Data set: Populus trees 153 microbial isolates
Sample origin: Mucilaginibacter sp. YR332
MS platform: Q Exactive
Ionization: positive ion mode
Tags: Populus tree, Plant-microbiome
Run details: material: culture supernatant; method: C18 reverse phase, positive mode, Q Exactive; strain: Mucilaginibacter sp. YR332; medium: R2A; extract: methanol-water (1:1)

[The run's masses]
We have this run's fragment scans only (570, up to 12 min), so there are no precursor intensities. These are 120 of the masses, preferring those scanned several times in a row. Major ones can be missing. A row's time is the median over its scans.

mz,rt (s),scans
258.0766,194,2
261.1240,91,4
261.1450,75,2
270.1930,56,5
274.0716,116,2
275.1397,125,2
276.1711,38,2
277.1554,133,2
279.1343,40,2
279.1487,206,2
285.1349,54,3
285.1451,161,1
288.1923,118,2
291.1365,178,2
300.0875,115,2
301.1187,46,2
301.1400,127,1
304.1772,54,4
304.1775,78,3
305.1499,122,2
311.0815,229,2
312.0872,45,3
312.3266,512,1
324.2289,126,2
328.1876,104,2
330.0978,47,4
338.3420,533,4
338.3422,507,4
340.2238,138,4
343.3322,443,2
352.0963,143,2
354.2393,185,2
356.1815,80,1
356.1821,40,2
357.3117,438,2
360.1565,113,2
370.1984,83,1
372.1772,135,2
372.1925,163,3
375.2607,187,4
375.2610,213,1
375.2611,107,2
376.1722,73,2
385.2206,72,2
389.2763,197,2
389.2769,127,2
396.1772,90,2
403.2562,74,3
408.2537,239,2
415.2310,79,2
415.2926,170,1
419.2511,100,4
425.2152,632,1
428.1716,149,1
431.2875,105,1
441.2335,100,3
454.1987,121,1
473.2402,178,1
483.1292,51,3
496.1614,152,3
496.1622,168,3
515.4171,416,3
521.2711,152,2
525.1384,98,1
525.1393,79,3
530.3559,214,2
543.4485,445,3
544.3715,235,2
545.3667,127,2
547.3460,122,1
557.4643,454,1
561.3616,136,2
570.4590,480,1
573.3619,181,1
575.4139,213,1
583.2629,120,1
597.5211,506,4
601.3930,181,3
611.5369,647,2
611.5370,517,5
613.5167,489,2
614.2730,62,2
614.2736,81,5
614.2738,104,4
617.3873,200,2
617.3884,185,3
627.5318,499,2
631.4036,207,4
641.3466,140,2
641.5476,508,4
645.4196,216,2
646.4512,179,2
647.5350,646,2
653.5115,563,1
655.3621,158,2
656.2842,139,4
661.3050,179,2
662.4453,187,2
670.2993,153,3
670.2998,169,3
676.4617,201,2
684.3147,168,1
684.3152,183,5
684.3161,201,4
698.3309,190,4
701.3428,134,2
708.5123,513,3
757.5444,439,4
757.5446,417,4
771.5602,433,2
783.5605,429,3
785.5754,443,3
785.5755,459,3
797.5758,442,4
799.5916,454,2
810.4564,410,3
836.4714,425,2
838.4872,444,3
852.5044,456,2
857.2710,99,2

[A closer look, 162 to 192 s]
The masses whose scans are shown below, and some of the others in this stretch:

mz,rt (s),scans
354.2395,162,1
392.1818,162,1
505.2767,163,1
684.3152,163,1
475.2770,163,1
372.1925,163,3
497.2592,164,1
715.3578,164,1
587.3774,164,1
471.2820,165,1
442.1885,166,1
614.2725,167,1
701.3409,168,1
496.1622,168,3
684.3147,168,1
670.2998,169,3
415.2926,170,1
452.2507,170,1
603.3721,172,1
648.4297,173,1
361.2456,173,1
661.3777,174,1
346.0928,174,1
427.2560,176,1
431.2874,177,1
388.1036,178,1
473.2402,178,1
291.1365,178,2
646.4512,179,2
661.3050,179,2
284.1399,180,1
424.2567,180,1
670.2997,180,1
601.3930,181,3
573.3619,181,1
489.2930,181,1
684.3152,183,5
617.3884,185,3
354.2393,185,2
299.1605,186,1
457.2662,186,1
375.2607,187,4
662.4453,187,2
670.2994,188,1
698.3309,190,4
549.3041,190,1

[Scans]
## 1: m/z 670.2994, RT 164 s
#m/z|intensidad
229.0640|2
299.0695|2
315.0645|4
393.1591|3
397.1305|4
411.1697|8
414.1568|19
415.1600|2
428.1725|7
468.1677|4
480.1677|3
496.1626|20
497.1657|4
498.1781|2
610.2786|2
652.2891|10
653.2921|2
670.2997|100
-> Mass differences fit H2O to 652.2891, C2H4O2 to 610.2786.

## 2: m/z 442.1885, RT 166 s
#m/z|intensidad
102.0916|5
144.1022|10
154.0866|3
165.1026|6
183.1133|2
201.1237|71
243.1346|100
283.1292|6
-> Low-mass fragments fit 165.1026 C9H13N2O+, 144.1022 C7H14NO2+.

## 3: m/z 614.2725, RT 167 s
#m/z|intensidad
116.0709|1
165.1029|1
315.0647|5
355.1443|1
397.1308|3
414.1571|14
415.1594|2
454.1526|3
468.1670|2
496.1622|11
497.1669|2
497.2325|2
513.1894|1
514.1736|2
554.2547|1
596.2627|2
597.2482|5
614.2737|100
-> Formula candidates: C29H37FN7O7+ 0.89; C32H36N7O6+ 0.11. Assuming C29H37FN7O7+: fragment formulas: 597.2482 C29H34FN6O7+, 596.2627 C29H35FN7O6+, 514.1736 C24H25FN5O7+, 513.1894 C24H26FN6O6+, 496.1622 C24H23FN5O6+, 454.1526 C22H21FN5O5+, 414.1571 C20H21FN5O4+, 397.1308 C20H18FN4O4+, 116.0709 C5H10NO2+. Mass differences fit H2O to 596.2627.

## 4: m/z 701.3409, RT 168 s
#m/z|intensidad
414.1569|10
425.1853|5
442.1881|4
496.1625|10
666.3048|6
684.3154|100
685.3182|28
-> The ion is best explained as C36H48ClF2N6O4+.
Assigned peaks: 684.3154 = C36H45ClF2N5O4+ (loss of NH3); 666.3048 = C36H43ClF2N5O3+ (loss of H2O + NH3)

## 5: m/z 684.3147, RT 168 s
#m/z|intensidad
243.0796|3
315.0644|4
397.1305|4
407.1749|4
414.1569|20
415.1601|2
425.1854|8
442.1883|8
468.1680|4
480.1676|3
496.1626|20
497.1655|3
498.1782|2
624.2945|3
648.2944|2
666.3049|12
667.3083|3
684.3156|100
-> Formula candidates: C32H50N3O11S+ 0.08. Mass differences fit H2O to 666.3049, 2 H2O to 648.2944, C2H4O2 to 624.2945.

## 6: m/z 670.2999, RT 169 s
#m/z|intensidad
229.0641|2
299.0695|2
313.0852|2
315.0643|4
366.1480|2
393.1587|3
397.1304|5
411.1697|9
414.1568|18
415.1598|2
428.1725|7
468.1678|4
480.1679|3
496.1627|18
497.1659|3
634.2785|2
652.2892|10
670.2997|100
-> Formula candidates: C31H48N3O11S+ 0.39. Mass differences fit H2O to 652.2892, 2 H2O to 634.2785.

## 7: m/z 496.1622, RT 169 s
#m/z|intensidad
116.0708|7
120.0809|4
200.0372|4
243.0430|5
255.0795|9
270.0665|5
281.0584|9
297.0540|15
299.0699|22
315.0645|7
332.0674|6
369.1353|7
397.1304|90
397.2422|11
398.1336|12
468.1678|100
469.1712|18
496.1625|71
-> Mass differences fit CO to 468.1678. Low-mass fragments fit 116.0708 C5H10NO2+.

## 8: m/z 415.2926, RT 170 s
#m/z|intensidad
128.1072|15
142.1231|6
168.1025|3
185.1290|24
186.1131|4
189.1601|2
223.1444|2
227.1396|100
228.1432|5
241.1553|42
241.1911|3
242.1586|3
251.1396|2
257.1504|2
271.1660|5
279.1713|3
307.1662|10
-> Tentative composition C20H39N4O5+. A better scan would help confirm this. Confidence 0.52.
Assigned peaks: 271.1660 = C13H23N2O4+; 241.1553 = C12H21N2O3+; 227.1396 = C11H19N2O3+; 185.1290 = C9H17N2O2+; 142.1231 = C8H16NO+; 128.1072 = C7H14NO+

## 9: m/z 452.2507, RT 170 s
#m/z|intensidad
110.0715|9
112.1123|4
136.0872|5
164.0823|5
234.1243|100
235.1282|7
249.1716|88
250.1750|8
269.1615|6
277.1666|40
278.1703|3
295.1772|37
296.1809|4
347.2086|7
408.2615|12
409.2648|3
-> Tentative composition C21H34N5O6+. Confidence 0.60.
Assigned peaks: 408.2615 = C20H34N5O4+ (loss of CO2); 347.2086 = C18H27N4O3+; 295.1772 = C14H23N4O3+; 277.1666 = C14H21N4O2+; 269.1615 = C12H21N4O3+; 249.1716 = C13H21N4O+; 234.1243 = C12H16N3O2+; 164.0823 = C8H10N3O+; 136.0872 = C7H10N3+; 110.0715 = C5H8N3+

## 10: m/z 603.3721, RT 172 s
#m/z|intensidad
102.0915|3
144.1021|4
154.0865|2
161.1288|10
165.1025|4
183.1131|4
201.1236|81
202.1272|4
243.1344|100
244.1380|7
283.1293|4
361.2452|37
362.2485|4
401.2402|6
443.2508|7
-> Likely CC(=O)NCCCCCN(O)C(=O)CCC(=O)NCCCCCN(O)C(=O)CCC(=O)NCCCCCN(O)C(C)=O or a close isomer (C27H50N6O9, [M+H]+). Confidence 0.73. Class: Fatty Acyls.
Assigned peaks: 443.2508 = C20H35N4O7+; 401.2402 = C18H33N4O6+; 361.2452 = C16H33N4O5+; 243.1344 = C11H19N2O4+; 201.1236 = C9H17N2O3+; 165.1025 = C9H13N2O+; 161.1288 = C7H17N2O2+; 144.1021 = C7H14NO2+
Structure candidates for C27H50N6O9 [M+H]+, most likely first: CC(=O)NCCCCCN(O)C(=O)CCC(=O)NCCCCCN(O)C(=O)CCC(=O)NCCCCCN(O)C(C)=O (19%); other (81%)

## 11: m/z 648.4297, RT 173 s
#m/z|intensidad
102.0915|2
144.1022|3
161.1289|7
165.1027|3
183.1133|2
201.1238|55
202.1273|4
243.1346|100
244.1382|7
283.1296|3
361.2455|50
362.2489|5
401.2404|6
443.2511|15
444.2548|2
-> [M+NH4]+ of C29H54N6O9; best candidate, uncertain: CC(=O)N(O)CCCCCNC(=O)CCC(=O)N(O)CCCCCNC(=O)CCC(=O)N(O)CCCCCNC(=O)C(C)C. Confidence 0.52. Class: Fatty Acyls.
Assigned peaks: 443.2511 = C20H35N4O7+; 401.2404 = C18H33N4O6+; 361.2455 = C16H33N4O5+; 201.1238 = C9H17N2O3+; 161.1289 = C7H17N2O2+
Structure candidates for C29H54N6O9 [M+NH4]+, most likely first: CC(=O)N(O)CCCCCNC(=O)CCC(=O)N(O)CCCCCNC(=O)CCC(=O)N(O)CCCCCNC(=O)C(C)C (52%); CCCC(=O)NCCCCCN(O)C(=O)CCC(=O)NCCCCCN(O)C(=O)CCC(=O)NCCCCCN(O)C(C)=O (15%); other (33%)

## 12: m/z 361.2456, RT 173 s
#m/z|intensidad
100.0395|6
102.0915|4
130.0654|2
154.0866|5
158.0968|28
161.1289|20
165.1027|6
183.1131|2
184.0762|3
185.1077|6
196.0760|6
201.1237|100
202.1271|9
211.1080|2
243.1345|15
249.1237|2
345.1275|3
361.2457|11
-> Likely CC(=O)N(O)CCCCCNC(=O)CCC(=O)N(O)CCCCCN (C16H32N4O5, [M+H]+). Confidence 0.71.
Assigned peaks: 361.2457 = C16H33N4O5+ (precursor); 243.1345 = C11H19N2O4+ (*C(=O)CCC(=O)NCCCCCN(O)C(C)=O); 201.1237 = C9H17N2O3+; 196.0760 = C13H10NO+; 185.1077 = C12H13N2+; 165.1027 = C9H13N2O+; 161.1289 = C7H17N2O2+; 158.0968 = C11H12N+; 154.0866 = C8H12NO2+; 102.0915 = C5H12NO+; 100.0395 = C4H6NO2+
Structure candidates for C16H32N4O5 [M+H]+, most likely first: CC(=O)N(O)CCCCCNC(=O)CCC(=O)N(O)CCCCCN (71%); other (29%)

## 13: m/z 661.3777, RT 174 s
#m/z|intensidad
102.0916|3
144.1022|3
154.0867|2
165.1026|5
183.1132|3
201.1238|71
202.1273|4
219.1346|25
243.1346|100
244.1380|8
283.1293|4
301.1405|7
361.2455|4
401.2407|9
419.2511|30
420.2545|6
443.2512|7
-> [M+H]+ of C29H52N6O11; best candidate, uncertain: N-Succinyldesferrioxamine B, CC(=O)N(O)CCCCCNC(=O)CCC(=O)N(O)CCCCCNC(=O)CCC(=O)N(O)CCCCCNC(=O)CCC(=O)O. Confidence 0.52.
Assigned peaks: 443.2512 = C20H35N4O7+; 419.2511 = C18H35N4O7+; 401.2407 = C18H33N4O6+; 201.1238 = C9H17N2O3+; 165.1026 = C9H13N2O+
Structure candidates for C29H52N6O11 [M+H]+, most likely first: N-Succinyldesferrioxamine B, CC(=O)N(O)CCCCCNC(=O)CCC(=O)N(O)CCCCCNC(=O)CCC(=O)N(O)CCCCCNC(=O)CCC(=O)O (52%); other (48%)

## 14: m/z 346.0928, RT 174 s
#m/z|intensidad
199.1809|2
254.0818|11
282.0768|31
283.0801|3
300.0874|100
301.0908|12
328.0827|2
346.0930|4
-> Likely formula C17H15NO7 ([M+H]+, ion C17H16NO7+). Confidence 0.95.
Assigned peaks: 346.0930 = C17H16NO7+ (precursor); 300.0874 = C16H14NO5+ (loss of CH2O2); 282.0768 = C16H12NO4+ (loss of CH2O2 + H2O); 254.0818 = C15H12NO3+ (loss of C2H4O4)

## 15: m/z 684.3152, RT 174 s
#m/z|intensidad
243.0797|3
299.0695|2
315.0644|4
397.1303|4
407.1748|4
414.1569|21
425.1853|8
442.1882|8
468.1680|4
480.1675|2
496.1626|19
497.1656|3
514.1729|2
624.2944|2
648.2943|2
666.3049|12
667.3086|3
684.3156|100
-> Formula candidates: C32H50N3O11S+ 0.13. Mass differences fit H2O to 666.3049, 2 H2O to 648.2943, C2H4O2 to 624.2944.

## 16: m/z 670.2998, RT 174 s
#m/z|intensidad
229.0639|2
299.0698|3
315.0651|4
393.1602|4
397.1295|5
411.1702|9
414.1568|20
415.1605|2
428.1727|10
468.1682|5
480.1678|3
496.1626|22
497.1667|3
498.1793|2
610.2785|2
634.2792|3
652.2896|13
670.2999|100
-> Formula candidates: C31H48N3O11S+ 0.30. Mass differences fit H2O to 652.2896, 2 H2O to 634.2792, C2H4O2 to 610.2785.

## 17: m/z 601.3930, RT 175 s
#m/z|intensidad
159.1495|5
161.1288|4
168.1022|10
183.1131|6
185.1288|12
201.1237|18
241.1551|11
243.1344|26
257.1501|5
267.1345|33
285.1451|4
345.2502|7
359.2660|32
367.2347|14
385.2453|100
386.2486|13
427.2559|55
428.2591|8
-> Likely formula C28H52N6O8 ([M+H]+, ion C28H53N6O8+). Confidence 0.89.
Assigned peaks: 427.2559 = C20H35N4O6+; 385.2453 = C18H33N4O5+; 367.2347 = C18H31N4O4+; 359.2660 = C17H35N4O4+; 345.2502 = C16H33N4O4+; 257.1501 = C12H21N2O4+; 243.1344 = C11H19N2O4+; 241.1551 = C12H21N2O3+; 201.1237 = C9H17N2O3+; 185.1288 = C9H17N2O2+; 183.1131 = C9H15N2O2+; 168.1022 = C9H14NO2+; 161.1288 = C7H17N2O2+; 159.1495 = C8H19N2O+
Structure candidates for C28H52N6O8 [M+H]+, most likely first: CCC(=O)NCCCCCN(O)C(=O)CCC(=O)NCCCCCN(O)C(=O)CCC(=O)NCCCCCNC(C)=O (in silico) (17%); CC(=O)NCCCCCNC(=O)CCC(=O)N(O)CCCCCNC(=O)CCC(=O)NCCCCCNC(=O)CCO (6%); other (77%)

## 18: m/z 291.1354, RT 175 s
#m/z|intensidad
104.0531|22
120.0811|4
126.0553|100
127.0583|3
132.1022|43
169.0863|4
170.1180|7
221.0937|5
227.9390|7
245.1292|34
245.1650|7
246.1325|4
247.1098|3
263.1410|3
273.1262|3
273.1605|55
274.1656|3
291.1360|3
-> Likely formula C15H18N2O4 ([M+H]+, ion C15H19N2O4+). Confidence 0.75.
Assigned peaks: 291.1360 = C15H19N2O4+ (precursor); 245.1292 = C14H17N2O2+ (loss of CH2O2); 170.1180 = C9H16NO2+; 132.1022 = C6H14NO2+; 126.0553 = C6H8NO2+

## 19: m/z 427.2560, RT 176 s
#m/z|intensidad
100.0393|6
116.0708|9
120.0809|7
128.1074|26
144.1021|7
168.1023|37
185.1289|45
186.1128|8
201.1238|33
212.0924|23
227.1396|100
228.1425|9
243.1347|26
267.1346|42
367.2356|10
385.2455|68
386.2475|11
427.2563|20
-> Tentative composition C20H35N4O6+. Confidence 0.69.
Assigned peaks: 427.2563 = C20H35N4O6+ (precursor); 385.2455 = C18H33N4O5+ (loss of C2H2O); 267.1346 = C13H19N2O4+; 243.1347 = C11H19N2O4+; 227.1396 = C11H19N2O3+; 212.0924 = C10H14NO4+; 201.1238 = C9H17N2O3+; 186.1128 = C9H16NO3+; 185.1289 = C9H17N2O2+; 168.1023 = C9H14NO2+; 144.1021 = C7H14NO2+; 128.1074 = C7H14NO+; 120.0809 = C8H10N+; 116.0708 = C5H10NO2+; 100.0393 = C4H6NO2+

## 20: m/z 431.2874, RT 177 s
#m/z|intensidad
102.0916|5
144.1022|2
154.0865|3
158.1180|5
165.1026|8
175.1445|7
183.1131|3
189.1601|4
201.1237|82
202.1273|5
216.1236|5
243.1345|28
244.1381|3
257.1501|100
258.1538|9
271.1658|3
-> Tentative composition C20H39N4O6+. Confidence 0.51.
Assigned peaks: 257.1501 = C12H21N2O4+; 243.1345 = C11H19N2O4+; 216.1236 = C10H18NO4+; 201.1237 = C9H17N2O3+; 189.1601 = C9H21N2O2+; 175.1445 = C8H19N2O2+; 165.1026 = C9H13N2O+; 158.1180 = C8H16NO2+; 102.0916 = C5H12NO+

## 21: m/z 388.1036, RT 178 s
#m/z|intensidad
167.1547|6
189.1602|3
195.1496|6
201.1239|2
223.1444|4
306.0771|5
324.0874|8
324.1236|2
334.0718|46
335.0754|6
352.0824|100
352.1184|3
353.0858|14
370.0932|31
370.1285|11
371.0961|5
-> Tentative composition C19H18NO8+. Confidence 0.60.
Assigned peaks: 370.0932 = C19H16NO7+ (loss of H2O); 352.0824 = C19H14NO6+ (loss of 2 H2O); 334.0718 = C19H12NO5+ (loss of 3 H2O); 324.0874 = C18H14NO5+ (loss of CH2O2 + H2O); 306.0771 = C18H12NO4+

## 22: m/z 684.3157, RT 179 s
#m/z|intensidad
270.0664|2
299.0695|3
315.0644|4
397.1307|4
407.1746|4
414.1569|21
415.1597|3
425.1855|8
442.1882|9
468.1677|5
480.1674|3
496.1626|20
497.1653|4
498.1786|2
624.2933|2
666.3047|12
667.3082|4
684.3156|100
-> Formula candidates: C32H50N3O11S+ 0.21. Mass differences fit H2O to 666.3047, C2H4O2 to 624.2933.

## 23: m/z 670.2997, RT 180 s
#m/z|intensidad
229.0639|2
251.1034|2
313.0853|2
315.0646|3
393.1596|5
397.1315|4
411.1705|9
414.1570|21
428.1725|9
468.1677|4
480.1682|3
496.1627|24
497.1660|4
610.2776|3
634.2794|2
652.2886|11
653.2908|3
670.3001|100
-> Formula candidates: C31H48N3O11S+ 0.09. Mass differences fit H2O to 652.2886, C2H4O2 to 610.2776.

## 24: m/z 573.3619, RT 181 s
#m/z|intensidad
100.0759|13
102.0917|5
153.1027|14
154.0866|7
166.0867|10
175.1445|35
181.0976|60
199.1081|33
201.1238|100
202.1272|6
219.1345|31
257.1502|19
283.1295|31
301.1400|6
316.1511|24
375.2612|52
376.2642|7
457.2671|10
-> Likely formula C26H48N6O8 ([M+H]+, ion C26H49N6O8+). Confidence 0.96.
Assigned peaks: 457.2671 = C21H37N4O7+; 375.2612 = C17H35N4O5+; 316.1511 = C13H22N3O6+; 201.1238 = C9H17N2O3+; 199.1081 = C9H15N2O3+; 181.0976 = C9H13N2O2+; 175.1445 = C8H19N2O2+; 166.0867 = C9H12NO2+; 154.0866 = C8H12NO2+; 153.1027 = C8H13N2O+; 102.0917 = C5H12NO+; 100.0759 = C5H10NO+

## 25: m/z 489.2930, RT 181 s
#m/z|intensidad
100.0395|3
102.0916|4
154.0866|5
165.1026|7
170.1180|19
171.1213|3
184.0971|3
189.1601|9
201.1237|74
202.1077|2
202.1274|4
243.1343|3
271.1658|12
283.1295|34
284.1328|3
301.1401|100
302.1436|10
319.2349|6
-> Likely formula C22H40N4O8 ([M+H]+, ion C22H41N4O8+). Confidence 0.93.
Assigned peaks: 319.2349 = C14H31N4O4+; 301.1401 = C13H21N2O6+; 283.1295 = C13H19N2O5+; 271.1658 = C13H23N2O4+; 201.1237 = C9H17N2O3+; 189.1601 = C9H21N2O2+; 170.1180 = C9H16NO2+; 165.1026 = C9H13N2O+; 154.0866 = C8H12NO2+; 102.0916 = C5H12NO+

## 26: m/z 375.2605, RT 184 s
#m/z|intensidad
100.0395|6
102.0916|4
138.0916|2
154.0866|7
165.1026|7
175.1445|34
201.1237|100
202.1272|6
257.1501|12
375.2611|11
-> Likely formula C17H34N4O5 ([M+H]+, ion C17H35N4O5+). Confidence 0.98.
Assigned peaks: 375.2611 = C17H35N4O5+ (precursor); 257.1501 = C12H21N2O4+; 201.1237 = C9H17N2O3+; 175.1445 = C8H19N2O2+; 165.1026 = C9H13N2O+; 154.0866 = C8H12NO2+; 102.0916 = C5H12NO+; 100.0395 = C4H6NO2+
Structure candidates for C17H34N4O5 [M+H]+, most likely first: CCC(=O)N(O)CCCCCNC(=O)CCC(=O)N(O)CCCCCN (in silico) (19%); other (81%)

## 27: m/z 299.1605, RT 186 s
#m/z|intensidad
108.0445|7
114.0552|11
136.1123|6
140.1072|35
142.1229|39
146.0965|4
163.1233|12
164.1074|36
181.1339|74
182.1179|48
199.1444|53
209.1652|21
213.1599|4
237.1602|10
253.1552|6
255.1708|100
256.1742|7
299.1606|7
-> Composition C14H23N2O5+; not identified further. Confidence 0.97.
Assigned peaks: 299.1606 = C14H23N2O5+ (precursor); 255.1708 = C13H23N2O3+ (loss of CO2); 253.1552 = C13H21N2O3+ (loss of CH2O2); 237.1602 = C13H21N2O2+ (loss of CH2O3); 209.1652 = C12H21N2O+ (loss of C2H2O4); 199.1444 = C10H19N2O2+; 182.1179 = C10H16NO2+; 181.1339 = C10H17N2O+; 164.1074 = C10H14NO+; 163.1233 = C10H15N2+; 142.1229 = C8H16NO+; 140.1072 = C8H14NO+; 136.1123 = C9H14N+; 114.0552 = C5H8NO2+; 108.0445 = C6H6NO+

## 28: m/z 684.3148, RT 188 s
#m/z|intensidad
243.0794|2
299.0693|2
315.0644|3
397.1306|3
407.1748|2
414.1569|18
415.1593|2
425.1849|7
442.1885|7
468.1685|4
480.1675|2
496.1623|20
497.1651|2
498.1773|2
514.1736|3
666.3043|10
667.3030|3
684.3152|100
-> Mass differences fit H2O to 666.3043.

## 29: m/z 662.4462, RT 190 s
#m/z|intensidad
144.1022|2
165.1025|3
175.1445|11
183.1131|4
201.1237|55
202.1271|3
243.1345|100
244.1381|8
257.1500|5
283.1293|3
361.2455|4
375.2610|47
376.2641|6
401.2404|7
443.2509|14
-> Likely formula C30H56N6O9 ([M+NH4]+, ion C30H60N7O9+). Confidence 0.73.
Assigned peaks: 443.2509 = C20H35N4O7+; 401.2404 = C18H33N4O6+; 375.2610 = C17H35N4O5+; 257.1500 = C12H21N2O4+; 243.1345 = C11H19N2O4+; 201.1237 = C9H17N2O3+; 175.1445 = C8H19N2O2+
Structure candidates for C30H56N6O9 [M+NH4]+, most likely first: CC(=O)N(O)CCCCCNC(=O)CCC(=O)N(O)CCCCCNC(=O)CCC(=O)N(O)CCCCCNC(=O)CC(C)C (13%); CCCC(=O)N(O)CCCCCNC(=O)CCC(=O)N(O)CCCCCNC(=O)CCC(=O)N(O)CCCCCNC(=O)CC (in silico) (6%); CCCCC(=O)NCCCCCN(O)C(=O)CCC(=O)NCCCCCN(O)C(=O)CCC(=O)NCCCCCN(O)C(C)=O (3%); other (78%)

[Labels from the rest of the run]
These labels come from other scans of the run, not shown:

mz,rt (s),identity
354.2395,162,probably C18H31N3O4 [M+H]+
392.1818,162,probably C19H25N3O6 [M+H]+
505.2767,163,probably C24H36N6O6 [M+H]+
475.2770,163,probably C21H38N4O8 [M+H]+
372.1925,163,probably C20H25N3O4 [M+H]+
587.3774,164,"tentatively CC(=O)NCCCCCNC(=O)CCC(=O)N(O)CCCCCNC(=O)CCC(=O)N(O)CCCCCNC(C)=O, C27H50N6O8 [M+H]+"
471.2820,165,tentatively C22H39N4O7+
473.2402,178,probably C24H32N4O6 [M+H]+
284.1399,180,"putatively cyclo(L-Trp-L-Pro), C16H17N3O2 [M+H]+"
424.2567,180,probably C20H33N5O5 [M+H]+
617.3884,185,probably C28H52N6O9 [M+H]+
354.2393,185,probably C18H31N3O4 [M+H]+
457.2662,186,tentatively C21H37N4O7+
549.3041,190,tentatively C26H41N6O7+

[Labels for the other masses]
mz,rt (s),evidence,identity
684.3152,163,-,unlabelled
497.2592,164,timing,probably [M+Na]+ of the molecule that gives 475.2770 (C21H38N4O8)
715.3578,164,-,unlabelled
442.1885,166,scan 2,unlabelled
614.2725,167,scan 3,unlabelled
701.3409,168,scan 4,C36H48ClF2N6O4+
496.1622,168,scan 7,unlabelled
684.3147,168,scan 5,unlabelled
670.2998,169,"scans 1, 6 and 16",unlabelled
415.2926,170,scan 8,tentatively C20H39N4O5+
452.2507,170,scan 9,tentatively C21H34N5O6+
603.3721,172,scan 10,"likely CC(=O)NCCCCCN(O)C(=O)CCC(=O)NCCCCCN(O)C(=O)CCC(=O)NCCCCCN(O)C(C)=O or an isomer, C27H50N6O9 [M+H]+"
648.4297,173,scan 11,"tentatively CC(=O)N(O)CCCCCNC(=O)CCC(=O)N(O)CCCCCNC(=O)CCC(=O)N(O)CCCCCNC(=O)C(C)C, C29H54N6O9 [M+NH4]+"
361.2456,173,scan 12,"likely CC(=O)N(O)CCCCCNC(=O)CCC(=O)N(O)CCCCCN, C16H32N4O5 [M+H]+"
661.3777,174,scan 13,"tentatively N-Succinyldesferrioxamine B, C29H52N6O11 [M+H]+"
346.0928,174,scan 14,probably C17H15NO7 [M+H]+
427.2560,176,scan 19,tentatively C20H35N4O6+
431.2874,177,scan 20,tentatively C20H39N4O6+
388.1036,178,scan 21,tentatively C19H18NO8+
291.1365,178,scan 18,probably C15H18N2O4 [M+H]+
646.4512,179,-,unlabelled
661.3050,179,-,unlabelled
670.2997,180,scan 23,unlabelled
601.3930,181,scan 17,probably C28H52N6O8 [M+H]+
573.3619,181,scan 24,probably C26H48N6O8 [M+H]+
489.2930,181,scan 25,probably C22H40N4O8 [M+H]+
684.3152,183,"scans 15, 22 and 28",unlabelled
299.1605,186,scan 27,C14H23N2O5+
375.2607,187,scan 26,probably C17H34N4O5 [M+H]+
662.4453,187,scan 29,probably C30H56N6O9 [M+NH4]+
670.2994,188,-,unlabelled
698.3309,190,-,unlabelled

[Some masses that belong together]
- At 163 s, 2 masses probably come from one molecule, C21H38N4O8: 475.2770 [M+H]+ and 497.2592 [M+Na]+.